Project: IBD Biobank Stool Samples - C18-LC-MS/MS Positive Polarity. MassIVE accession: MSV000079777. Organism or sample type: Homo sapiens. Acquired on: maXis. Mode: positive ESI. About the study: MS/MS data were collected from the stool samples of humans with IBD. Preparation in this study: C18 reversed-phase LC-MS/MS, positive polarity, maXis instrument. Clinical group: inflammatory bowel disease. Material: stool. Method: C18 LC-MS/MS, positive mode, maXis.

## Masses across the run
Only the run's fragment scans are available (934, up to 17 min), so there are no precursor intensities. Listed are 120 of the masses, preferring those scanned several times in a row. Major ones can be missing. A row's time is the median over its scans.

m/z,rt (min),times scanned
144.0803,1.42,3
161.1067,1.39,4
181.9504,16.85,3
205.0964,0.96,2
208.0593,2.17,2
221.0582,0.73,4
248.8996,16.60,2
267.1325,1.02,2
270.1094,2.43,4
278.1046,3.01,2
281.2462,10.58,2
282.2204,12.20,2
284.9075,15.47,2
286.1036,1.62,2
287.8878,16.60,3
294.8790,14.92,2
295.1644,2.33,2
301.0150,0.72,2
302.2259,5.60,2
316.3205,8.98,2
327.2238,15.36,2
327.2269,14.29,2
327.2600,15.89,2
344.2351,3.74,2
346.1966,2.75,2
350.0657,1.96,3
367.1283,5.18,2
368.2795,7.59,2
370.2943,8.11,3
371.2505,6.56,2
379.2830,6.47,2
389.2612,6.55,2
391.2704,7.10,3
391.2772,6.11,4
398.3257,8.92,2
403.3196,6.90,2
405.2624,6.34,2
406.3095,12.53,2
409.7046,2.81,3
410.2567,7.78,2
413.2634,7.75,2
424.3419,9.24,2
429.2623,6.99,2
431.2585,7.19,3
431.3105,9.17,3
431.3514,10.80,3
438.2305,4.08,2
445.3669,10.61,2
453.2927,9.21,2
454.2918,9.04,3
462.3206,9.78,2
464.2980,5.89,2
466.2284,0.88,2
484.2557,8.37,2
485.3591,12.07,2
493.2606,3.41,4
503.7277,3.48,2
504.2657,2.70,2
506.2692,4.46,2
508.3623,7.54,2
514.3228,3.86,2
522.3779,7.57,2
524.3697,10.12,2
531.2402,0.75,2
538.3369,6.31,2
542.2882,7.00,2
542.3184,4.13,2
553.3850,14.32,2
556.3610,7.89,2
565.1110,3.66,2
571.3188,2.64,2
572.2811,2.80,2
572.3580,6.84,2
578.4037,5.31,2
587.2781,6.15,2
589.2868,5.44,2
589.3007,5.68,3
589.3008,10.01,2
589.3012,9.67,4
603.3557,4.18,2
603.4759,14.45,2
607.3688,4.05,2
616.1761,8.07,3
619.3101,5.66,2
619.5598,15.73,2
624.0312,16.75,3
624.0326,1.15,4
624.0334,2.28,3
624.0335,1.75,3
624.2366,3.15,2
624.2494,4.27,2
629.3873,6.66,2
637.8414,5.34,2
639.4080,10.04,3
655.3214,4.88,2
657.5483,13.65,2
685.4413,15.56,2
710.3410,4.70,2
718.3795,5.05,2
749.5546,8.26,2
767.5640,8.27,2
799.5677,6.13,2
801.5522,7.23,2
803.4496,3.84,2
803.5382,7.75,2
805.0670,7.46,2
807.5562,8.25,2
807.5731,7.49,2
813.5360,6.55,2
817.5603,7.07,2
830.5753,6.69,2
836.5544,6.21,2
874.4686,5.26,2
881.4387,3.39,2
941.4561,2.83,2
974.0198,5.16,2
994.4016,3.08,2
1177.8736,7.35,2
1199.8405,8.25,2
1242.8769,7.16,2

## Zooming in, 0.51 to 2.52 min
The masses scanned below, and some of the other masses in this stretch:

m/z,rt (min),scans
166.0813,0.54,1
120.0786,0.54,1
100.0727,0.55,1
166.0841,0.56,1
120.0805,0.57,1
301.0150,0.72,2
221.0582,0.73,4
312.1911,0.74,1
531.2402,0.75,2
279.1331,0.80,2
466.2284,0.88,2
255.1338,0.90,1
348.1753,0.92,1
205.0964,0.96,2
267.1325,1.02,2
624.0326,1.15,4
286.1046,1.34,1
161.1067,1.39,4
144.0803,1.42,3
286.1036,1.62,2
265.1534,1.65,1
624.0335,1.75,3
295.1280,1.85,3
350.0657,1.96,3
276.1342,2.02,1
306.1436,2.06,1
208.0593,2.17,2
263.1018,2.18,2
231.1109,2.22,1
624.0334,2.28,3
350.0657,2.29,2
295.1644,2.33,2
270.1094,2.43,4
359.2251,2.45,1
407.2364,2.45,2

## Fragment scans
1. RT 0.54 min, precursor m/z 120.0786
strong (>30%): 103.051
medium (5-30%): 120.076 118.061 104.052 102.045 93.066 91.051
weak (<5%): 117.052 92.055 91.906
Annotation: Candidate ion formulas, none certain: C6H11NNa+ 0.11.

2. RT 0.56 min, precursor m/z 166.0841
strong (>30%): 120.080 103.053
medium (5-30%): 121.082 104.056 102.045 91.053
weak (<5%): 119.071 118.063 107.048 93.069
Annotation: Neutral losses: CH2O2 to 120.080. Small ions: 120.080 C8H10N+, 103.053 C8H7+, 91.053 C7H7+.

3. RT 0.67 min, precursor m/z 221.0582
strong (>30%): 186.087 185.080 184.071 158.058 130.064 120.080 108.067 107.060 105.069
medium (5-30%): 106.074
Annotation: Small ions: 130.064 C9H8N+, 107.060 C6H7N2+.

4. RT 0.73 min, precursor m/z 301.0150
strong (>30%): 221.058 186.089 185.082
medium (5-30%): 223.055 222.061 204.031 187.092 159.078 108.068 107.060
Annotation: Neutral losses: SO3 to 221.058. Candidate ion formulas, none certain: C10H10ClN4O3S+ 0.16.

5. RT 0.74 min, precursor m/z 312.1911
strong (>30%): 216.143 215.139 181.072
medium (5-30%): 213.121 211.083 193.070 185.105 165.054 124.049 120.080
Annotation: Small ions: 120.080 C8H10N+.

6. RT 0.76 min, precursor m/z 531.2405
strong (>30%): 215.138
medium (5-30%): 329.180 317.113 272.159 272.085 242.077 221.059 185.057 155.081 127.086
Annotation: Small ions: 127.086 C6H11N2O+.

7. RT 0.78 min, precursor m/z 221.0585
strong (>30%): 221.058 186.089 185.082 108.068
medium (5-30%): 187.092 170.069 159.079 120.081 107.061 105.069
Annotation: Likely formula C10H9ClN4 ([M+H]+, ion C10H10ClN4+).
Candidates for C10H9ClN4 [M+H]+, with the chance of each: 4-N-(6-chloropyridazin-3-yl)benzene-1,4-diamine, Nc1ccc(Nc2ccc(Cl)nn2)cc1: 22% | other: 78%
Annotated peaks: m/z 221.058 C10H10ClN4+ precursor | m/z 186.089 C10H10N4+• | m/z 185.082 C10H9N4+ | m/z 159.079 C9H9N3+• | m/z 120.081 C8H10N+ | m/z 108.068 C6H8N2+• | m/z 105.069 C8H9+

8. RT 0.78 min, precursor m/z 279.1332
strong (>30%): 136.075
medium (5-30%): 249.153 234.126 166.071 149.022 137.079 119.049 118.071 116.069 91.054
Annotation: Ion formula probably C14H19N2O4+. Likely class: Carboxylic acids and derivatives.
Annotated peaks: m/z 149.022 C8H5O3+ | m/z 136.075 C8H10NO+ | m/z 119.049 C8H7O+ | m/z 116.069 C5H10NO2+ | m/z 91.054 C7H7+

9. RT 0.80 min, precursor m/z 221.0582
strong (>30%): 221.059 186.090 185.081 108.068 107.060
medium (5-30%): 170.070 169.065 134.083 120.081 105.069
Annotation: Likely formula C10H9ClN4 ([M+H]+, ion C10H10ClN4+).
Candidates for C10H9ClN4 [M+H]+, with the chance of each: 4-N-(6-chloropyridazin-3-yl)benzene-1,4-diamine, Nc1ccc(Nc2ccc(Cl)nn2)cc1: 28% | 4-N-(5-chloropyrimidin-2-yl)benzene-1,4-diamine, Nc1ccc(Nc2ncc(Cl)cn2)cc1: 4% | Nc1ccc(Nc2nccc(Cl)n2)cc1 (in silico): 3% | other: 65%
Annotated peaks: m/z 221.059 C10H10ClN4+ precursor | m/z 186.090 C10H10N4+• | m/z 185.081 C10H9N4+ | m/z 170.070 C10H8N3+ | m/z 120.081 C8H10N+ | m/z 108.068 C6H8N2+• | m/z 107.060 C6H7N2+ | m/z 105.069 C8H9+

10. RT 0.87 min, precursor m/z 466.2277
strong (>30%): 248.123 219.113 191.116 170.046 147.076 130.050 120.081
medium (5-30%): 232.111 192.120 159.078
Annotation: Likely formula C21H31N5O7 ([M+H]+, ion C21H32N5O7+). This scan alone may not settle the call.
Candidates for C21H31N5O7 [M+H]+, with the chance of each: CC(N)C(=O)NC(Cc1ccccc1)C(=O)NC(C(=O)NC(CCC(N)=O)C(=O)O)C(C)O (in silico): 8% | CC(NC(=O)C(N)Cc1ccccc1)C(=O)NC(C(=O)NC(CCC(N)=O)C(=O)O)C(C)O (in silico): 3% | other: 89%
Annotated peaks: m/z 248.123 C9H18N3O5+ | m/z 232.111 C17H14N+ | m/z 219.113 C12H15N2O2+ | m/z 191.116 C11H15N2O+ | m/z 159.078 C9H9N3+• | m/z 147.076 C5H11N2O3+ | m/z 130.050 C5H8NO3+ | m/z 120.081 C8H10N+

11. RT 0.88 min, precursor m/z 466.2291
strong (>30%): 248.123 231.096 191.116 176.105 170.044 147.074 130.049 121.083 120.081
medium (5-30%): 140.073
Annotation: Likely formula C21H31N5O7 ([M+H]+, ion C21H32N5O7+).
Candidates for C21H31N5O7 [M+H]+, with the chance of each: CC(N)C(=O)NC(Cc1ccccc1)C(=O)NC(C(=O)NC(CCC(N)=O)C(=O)O)C(C)O (in silico): 11% | CC(NC(=O)C(N)Cc1ccccc1)C(=O)NC(C(=O)NC(CCC(N)=O)C(=O)O)C(C)O (in silico): 5% | other: 84%
Annotated peaks: m/z 248.123 C9H18N3O5+ | m/z 231.096 C9H15N2O5+ | m/z 176.105 C9H12N4+• | m/z 170.044 C7H8NO4+ | m/z 130.049 C5H8NO3+ | m/z 120.081 C8H10N+

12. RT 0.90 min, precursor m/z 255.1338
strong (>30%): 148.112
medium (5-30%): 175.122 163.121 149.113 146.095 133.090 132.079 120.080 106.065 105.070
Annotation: Likely formula C12H18N2O4 ([M+H]+, ion C12H19N2O4+).
Annotated peaks: m/z 175.122 C11H15N2+ | m/z 163.121 C10H15N2+ | m/z 148.112 C10H14N+ | m/z 120.080 C8H10N+ | m/z 106.065 C7H8N+ | m/z 105.070 C8H9+

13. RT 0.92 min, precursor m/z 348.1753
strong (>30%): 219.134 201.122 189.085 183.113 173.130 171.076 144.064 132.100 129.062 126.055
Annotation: Likely formula C14H25N3O7 ([M+H]+, ion C14H26N3O7+).
Annotated peaks: m/z 219.134 C9H19N2O4+ | m/z 201.122 C9H17N2O3+ | m/z 189.085 C7H13N2O4+ | m/z 183.113 C9H15N2O2+ | m/z 171.076 C7H11N2O3+ | m/z 132.100 C6H14NO2+ | m/z 126.055 C6H8NO2+

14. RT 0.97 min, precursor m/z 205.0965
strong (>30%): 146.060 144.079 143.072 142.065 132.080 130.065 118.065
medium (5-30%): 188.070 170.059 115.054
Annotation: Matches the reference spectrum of Tryptophan. Formula C11H12N2O2, ion [M+H]+, structure NC(Cc1c[nH]c2ccccc12)C(=O)O. Stereochemistry is not determined. Compound class: Organoheterocyclic compounds / Indoles and derivatives.
Annotated peaks: m/z 188.070 C11H10NO2+ | m/z 170.059 C11H8NO+ | m/z 146.060 C9H8NO+ | m/z 144.079 C10H10N+ | m/z 143.072 C10H9N+• | m/z 142.065 C10H8N+ | m/z 132.080 C9H10N+ | m/z 130.065 C9H8N+ indolylmethyl (quinolinium) | m/z 118.065 C8H8N+ | m/z 115.054 C9H7+

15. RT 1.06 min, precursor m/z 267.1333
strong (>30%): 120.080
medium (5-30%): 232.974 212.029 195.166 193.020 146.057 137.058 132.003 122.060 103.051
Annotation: Small ions: 122.060 C7H8NO+, 120.080 C8H10N+. Candidate ion formulas, none certain: C13H19N2O4+ 0.26.

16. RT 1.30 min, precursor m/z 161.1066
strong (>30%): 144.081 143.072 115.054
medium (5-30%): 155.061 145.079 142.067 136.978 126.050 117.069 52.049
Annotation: [M+H]+ of C10H12N2, probably Tryptamine, NCCc1c[nH]c2ccccc12. Likely class: Indoles and derivatives. This scan alone may not settle the call.
Candidates for C10H12N2 [M+H]+, with the chance of each: Tryptamine, NCCc1c[nH]c2ccccc12: 78% | other: 22%
Annotated peaks: m/z 144.081 C10H10N+ | m/z 143.072 C10H9N+• | m/z 117.069 C9H9+ | m/z 115.054 C9H7+

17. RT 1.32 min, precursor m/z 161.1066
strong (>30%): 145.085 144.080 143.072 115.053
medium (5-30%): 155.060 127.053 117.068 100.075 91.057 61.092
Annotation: [M+H]+ of C10H12N2, probably Tryptamine, NCCc1c[nH]c2ccccc12. Likely class: Indoles and derivatives.
Candidates for C10H12N2 [M+H]+, with the chance of each: Tryptamine, NCCc1c[nH]c2ccccc12: 80% | other: 20%
Annotated peaks: m/z 144.080 C10H10N+ | m/z 143.072 C10H9N+• | m/z 115.053 C9H7+

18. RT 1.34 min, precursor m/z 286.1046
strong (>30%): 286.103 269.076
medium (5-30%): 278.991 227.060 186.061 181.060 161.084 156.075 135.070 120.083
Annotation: Neutral losses: NH3 to 269.076.

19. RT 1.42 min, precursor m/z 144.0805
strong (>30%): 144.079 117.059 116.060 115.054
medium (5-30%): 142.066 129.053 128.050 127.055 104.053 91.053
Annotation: Comes out with scan 16, and the two masses fit one molecule, C10H12N2, as [M+H]+ there and [M+H-NH3]+ here. So this ion is probably C10H10N+.
Annotated peaks: m/z 144.079 C10H10N+ precursor | m/z 128.050 C9H6N+ | m/z 115.054 C9H7+ | m/z 91.053 C7H7+

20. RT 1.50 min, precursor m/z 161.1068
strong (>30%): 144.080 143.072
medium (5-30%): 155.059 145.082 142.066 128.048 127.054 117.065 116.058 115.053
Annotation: [M+H]+ of C10H12N2, probably Tryptamine, NCCc1c[nH]c2ccccc12. Likely class: Indoles and derivatives.
Candidates for C10H12N2 [M+H]+, with the chance of each: Tryptamine, NCCc1c[nH]c2ccccc12: 82% | other: 18%
Annotated peaks: m/z 144.080 C10H10N+ | m/z 143.072 C10H9N+• | m/z 115.053 C9H7+

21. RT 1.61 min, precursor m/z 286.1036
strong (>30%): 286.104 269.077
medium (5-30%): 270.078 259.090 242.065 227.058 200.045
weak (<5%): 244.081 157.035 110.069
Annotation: Neutral losses: NH3 to 269.077. Candidate ion formulas, none certain: C11H16N3O6+ 0.63. The first would be C11H15N3O6 as [M+H]+. Assuming C11H16N3O6+: assigned ions: 269.077 C11H13N2O6+, 259.090 C10H15N2O6+, 244.081 C10H14NO6+, 242.065 C10H12NO6+, 200.045 C10H6N3O2+.

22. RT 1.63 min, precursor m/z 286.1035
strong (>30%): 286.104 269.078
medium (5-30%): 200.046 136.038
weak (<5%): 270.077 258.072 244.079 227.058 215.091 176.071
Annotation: Candidate ion formulas, none certain: C9H21NO7P+ 0.27.

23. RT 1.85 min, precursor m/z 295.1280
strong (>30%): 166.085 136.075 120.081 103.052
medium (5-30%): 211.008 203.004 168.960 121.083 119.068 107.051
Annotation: Likely formula C14H18N2O5 ([M+H]+, ion C14H19N2O5+). Some main peaks are unassigned, so the spectrum may be mixed.

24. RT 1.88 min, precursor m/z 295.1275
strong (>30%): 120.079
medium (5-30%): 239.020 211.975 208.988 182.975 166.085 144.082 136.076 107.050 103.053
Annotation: Likely formula C14H18N2O5 ([M+H]+, ion C14H19N2O5+). Likely class: Carboxylic acids and derivatives.
Candidates for C14H18N2O5 [M+H]+, with the chance of each: Glutamylphenylalanine, NC(CCC(=O)NC(Cc1ccccc1)C(=O)O)C(=O)O: 38% | Gaburedin A, O=C(O)CCCNC(=O)NC(Cc1ccccc1)C(=O)O: 4% | other: 58%
Annotated peaks: m/z 166.085 C9H12NO2+ | m/z 136.076 C8H10NO+ | m/z 120.079 C8H10N+ | m/z 103.053 C8H7+

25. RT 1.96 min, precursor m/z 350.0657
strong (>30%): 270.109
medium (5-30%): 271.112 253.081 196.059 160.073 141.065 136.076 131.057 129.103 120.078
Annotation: [M+H]+ of C12H11N7O4S; best candidate, uncertain: Hydroxytriamterene sulfate, Nc1nc(N)c2nc(-c3ccc(OS(=O)(=O)O)cc3)c(N)nc2n1.
Candidates for C12H11N7O4S [M+H]+, with the chance of each: Hydroxytriamterene sulfate, Nc1nc(N)c2nc(-c3ccc(OS(=O)(=O)O)cc3)c(N)nc2n1: 54% | other: 46%
Annotated peaks: m/z 270.109 C12H12N7O+ | m/z 253.081 C12H9N6O+ | m/z 141.065 C6H9N2O2+ | m/z 136.076 C8H10NO+

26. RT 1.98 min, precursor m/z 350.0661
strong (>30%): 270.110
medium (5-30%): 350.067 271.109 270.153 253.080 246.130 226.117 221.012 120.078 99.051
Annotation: Likely formula C12H11N7O4S ([M+H]+, ion C12H12N7O4S+).
Candidates for C12H11N7O4S [M+H]+, with the chance of each: Hydroxytriamterene sulfate, Nc1nc(N)c2nc(-c3ccc(OS(=O)(=O)O)cc3)c(N)nc2n1: 40% | Nc1nc(N)c2nc(-c3cccc(OS(=O)(=O)O)c3)c(N)nc2n1 (in silico): 4% | other: 56%
Annotated peaks: m/z 350.067 C12H12N7O4S+ precursor | m/z 270.110 C12H12N7O+ | m/z 221.012 C8H5N4O2S+

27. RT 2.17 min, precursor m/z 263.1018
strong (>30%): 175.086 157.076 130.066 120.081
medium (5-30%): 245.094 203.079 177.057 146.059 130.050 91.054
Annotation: Tentatively O=C(O)CC1NC(=O)C(Cc2ccccc2)NC1=O or a related isomer (C13H14N2O4, [M+H]+).
Annotated peaks: m/z 175.086 C10H11N2O+ | m/z 157.076 C10H9N2+ | m/z 146.059 C9H8NO+ | m/z 120.081 C8H10N+ | m/z 91.054 C7H7+

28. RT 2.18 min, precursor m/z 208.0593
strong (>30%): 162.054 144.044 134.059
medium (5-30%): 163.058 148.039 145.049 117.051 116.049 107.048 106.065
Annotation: Likely formula C10H9NO4 ([M+H]+, ion C10H10NO4+). Likely class: Indoles and derivatives.
Candidates for C10H9NO4 [M+H]+, with the chance of each: 2-(7-hydroxy-2-oxo-1,3-dihydroindol-3-yl)acetic acid, O=C(O)CC1C(=O)Nc2c(O)cccc21: 14% | 2-(6-hydroxy-2-oxo-1,3-dihydroindol-3-yl)acetic acid, O=C(O)CC1C(=O)Nc2cc(O)ccc21: 5% | 2-(5-hydroxy-2-oxo-1,3-dihydroindol-3-yl)acetic acid, O=C(O)CC1C(=O)Nc2ccc(O)cc21 (in silico): 3% | other: 78%
Annotated peaks: m/z 162.054 C9H8NO2+ | m/z 148.039 C8H6NO2+ | m/z 144.044 C9H6NO+ | m/z 134.059 C8H8NO+ | m/z 116.049 C8H6N+ | m/z 107.048 C7H7O+ | m/z 106.065 C7H8N+

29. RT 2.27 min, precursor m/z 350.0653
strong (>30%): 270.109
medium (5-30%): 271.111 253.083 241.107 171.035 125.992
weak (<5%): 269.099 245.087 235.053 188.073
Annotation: Likely formula C12H11N7O4S ([M+H]+, ion C12H12N7O4S+).
Candidates for C12H11N7O4S [M+H]+, with the chance of each: Hydroxytriamterene sulfate, Nc1nc(N)c2nc(-c3ccc(OS(=O)(=O)O)cc3)c(N)nc2n1: 45% | Nc1nc(N)c2nc(-c3cccc(OS(=O)(=O)O)c3)c(N)nc2n1 (in silico): 4% | other: 51%
Annotated peaks: m/z 270.109 C12H12N7O+ | m/z 253.083 C12H9N6O+

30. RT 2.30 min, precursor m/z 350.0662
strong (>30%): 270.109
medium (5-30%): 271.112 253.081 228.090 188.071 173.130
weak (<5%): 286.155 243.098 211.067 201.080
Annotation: [M+H]+ of C12H11N7O4S; best candidate, uncertain: Hydroxytriamterene sulfate, Nc1nc(N)c2nc(-c3ccc(OS(=O)(=O)O)cc3)c(N)nc2n1.
Candidates for C12H11N7O4S [M+H]+, with the chance of each: Hydroxytriamterene sulfate, Nc1nc(N)c2nc(-c3ccc(OS(=O)(=O)O)cc3)c(N)nc2n1: 51% | Nc1nc(N)c2nc(-c3cccc(OS(=O)(=O)O)c3)c(N)nc2n1 (in silico): 5% | other: 44%
Annotated peaks: m/z 270.109 C12H12N7O+ | m/z 253.081 C12H9N6O+ | m/z 243.098 C11H11N6O+

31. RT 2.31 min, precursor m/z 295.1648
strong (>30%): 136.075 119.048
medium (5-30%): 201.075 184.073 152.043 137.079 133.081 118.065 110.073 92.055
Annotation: Likely formula C15H22N2O4 ([M+H]+, ion C15H23N2O4+). Likely class: Carboxylic acids and derivatives.
Annotated peaks: m/z 136.075 C8H10NO+ | m/z 119.048 C8H7O+ | m/z 118.065 C8H8N+

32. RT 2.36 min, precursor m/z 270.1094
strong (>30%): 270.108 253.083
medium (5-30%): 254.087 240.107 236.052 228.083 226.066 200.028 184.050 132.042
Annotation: Ion formula probably C12H12N7O+. May be an in-source fragment.

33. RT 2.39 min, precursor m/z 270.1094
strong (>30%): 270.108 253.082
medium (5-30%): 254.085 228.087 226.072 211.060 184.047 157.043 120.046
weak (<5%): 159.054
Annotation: [M+H]+ of C12H11N7O; best candidate, uncertain: 4-(2,4,7-triaminopteridin-6-yl)phenol, Nc1nc(N)c2nc(-c3ccc(O)cc3)c(N)nc2n1. Likely class: Pteridines and derivatives.
Candidates for C12H11N7O [M+H]+, with the chance of each: 4-(2,4,7-triaminopteridin-6-yl)phenol, Nc1nc(N)c2nc(-c3ccc(O)cc3)c(N)nc2n1: 50% | Nc1nc(N)c2nc(-c3cccc(O)c3)c(N)nc2n1 (in silico): 3% | other: 47%
Annotated peaks: m/z 270.108 C12H12N7O+ precursor | m/z 253.082 C12H9N6O+ | m/z 228.087 C11H10N5O+ | m/z 226.072 C11H8N5O+ | m/z 211.060 C11H7N4O+ | m/z 159.054 C9H7N2O+

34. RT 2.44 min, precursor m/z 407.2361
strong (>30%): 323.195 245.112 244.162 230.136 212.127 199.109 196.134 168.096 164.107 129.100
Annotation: Small ions: 164.107 C10H14NO+.

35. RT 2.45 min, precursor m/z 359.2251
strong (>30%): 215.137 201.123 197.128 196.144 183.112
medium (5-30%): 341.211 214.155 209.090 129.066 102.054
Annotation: Small ions: 102.054 C4H8NO2+.

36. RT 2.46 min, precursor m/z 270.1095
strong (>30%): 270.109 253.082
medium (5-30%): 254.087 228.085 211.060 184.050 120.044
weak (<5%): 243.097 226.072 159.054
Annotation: [M+H]+ of C12H11N7O; best candidate, uncertain: 4-(2,4,7-triaminopteridin-6-yl)phenol, Nc1nc(N)c2nc(-c3ccc(O)cc3)c(N)nc2n1. Likely class: Pteridines and derivatives.
Candidates for C12H11N7O [M+H]+, with the chance of each: 4-(2,4,7-triaminopteridin-6-yl)phenol, Nc1nc(N)c2nc(-c3ccc(O)cc3)c(N)nc2n1: 52% | Nc1nc(N)c2nc(-c3cccc(O)c3)c(N)nc2n1 (in silico): 3% | other: 45%
Annotated peaks: m/z 270.109 C12H12N7O+ precursor | m/z 253.082 C12H9N6O+ | m/z 243.097 C11H11N6O+ | m/z 226.072 C11H8N5O+ | m/z 211.060 C11H7N4O+ | m/z 184.050 C10H6N3O+ | m/z 159.054 C9H7N2O+ | m/z 120.044 C7H6NO+

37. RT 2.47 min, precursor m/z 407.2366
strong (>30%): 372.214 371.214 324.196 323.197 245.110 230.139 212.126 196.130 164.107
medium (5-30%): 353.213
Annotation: Neutral losses: 2 H2O to 371.214. Small ions: 164.107 C10H14NO+.

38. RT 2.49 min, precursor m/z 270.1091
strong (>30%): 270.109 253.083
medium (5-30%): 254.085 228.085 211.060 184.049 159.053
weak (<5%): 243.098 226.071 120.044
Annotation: [M+H]+ of C12H11N7O; best candidate, uncertain: 4-(2,4,7-triaminopteridin-6-yl)phenol, Nc1nc(N)c2nc(-c3ccc(O)cc3)c(N)nc2n1. Likely class: Pteridines and derivatives.
Candidates for C12H11N7O [M+H]+, with the chance of each: 4-(2,4,7-triaminopteridin-6-yl)phenol, Nc1nc(N)c2nc(-c3ccc(O)cc3)c(N)nc2n1: 53% | Nc1nc(N)c2nc(-c3cccc(O)c3)c(N)nc2n1 (in silico): 3% | other: 44%
Annotated peaks: m/z 270.109 C12H12N7O+ precursor | m/z 253.083 C12H9N6O+ | m/z 226.071 C11H8N5O+ | m/z 211.060 C11H7N4O+ | m/z 184.049 C10H6N3O+ | m/z 120.044 C7H6NO+

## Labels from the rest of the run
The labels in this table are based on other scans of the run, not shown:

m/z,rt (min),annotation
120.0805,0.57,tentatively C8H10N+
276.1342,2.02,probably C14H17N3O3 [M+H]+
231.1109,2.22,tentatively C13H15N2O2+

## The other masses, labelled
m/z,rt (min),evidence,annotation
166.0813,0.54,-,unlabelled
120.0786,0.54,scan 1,unlabelled
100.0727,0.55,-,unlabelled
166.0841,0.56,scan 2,unlabelled
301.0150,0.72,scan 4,unlabelled
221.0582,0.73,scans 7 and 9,probably C10H9ClN4 [M+H]+
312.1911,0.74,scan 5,unlabelled
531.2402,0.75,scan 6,unlabelled
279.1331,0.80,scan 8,tentatively C14H19N2O4+
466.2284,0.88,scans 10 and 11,probably C21H31N5O7 [M+H]+
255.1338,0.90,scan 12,probably C12H18N2O4 [M+H]+
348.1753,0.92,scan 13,probably C14H25N3O7 [M+H]+
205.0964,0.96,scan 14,"putatively Tryptophan, C11H12N2O2 [M+H]+"
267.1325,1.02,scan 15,unlabelled
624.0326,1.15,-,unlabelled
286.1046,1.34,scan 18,unlabelled
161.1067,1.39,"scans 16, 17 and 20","likely Tryptamine, C10H12N2 [M+H]+"
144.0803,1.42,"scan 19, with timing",probably [M+H-NH3]+ of the molecule that gives 161.1067 (likely Tryptamine)
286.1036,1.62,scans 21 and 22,unlabelled
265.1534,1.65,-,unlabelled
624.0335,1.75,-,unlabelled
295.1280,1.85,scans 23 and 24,probably C14H18N2O5 [M+H]+ (the spectrum may be mixed)
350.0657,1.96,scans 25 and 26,"tentatively Hydroxytriamterene sulfate, C12H11N7O4S [M+H]+"
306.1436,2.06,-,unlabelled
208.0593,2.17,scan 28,probably C10H9NO4 [M+H]+
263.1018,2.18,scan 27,"tentatively O=C(O)CC1NC(=O)C(Cc2ccccc2)NC1=O or an isomer, C13H14N2O4 [M+H]+"
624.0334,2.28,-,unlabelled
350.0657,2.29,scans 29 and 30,"tentatively Hydroxytriamterene sulfate, C12H11N7O4S [M+H]+"
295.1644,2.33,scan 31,probably C15H22N2O4 [M+H]+
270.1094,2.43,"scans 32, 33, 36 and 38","tentatively 4-(2,4,7-triaminopteridin-6-yl)phenol, C12H11N7O [M+H]+"
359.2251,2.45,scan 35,unlabelled
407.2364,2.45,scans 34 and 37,unlabelled

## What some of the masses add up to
- At 1.39 min, 2 masses probably come from one molecule, likely Tryptamine (C10H12N2): 161.1067 [M+H]+ and 144.0803 [M+H-NH3]+.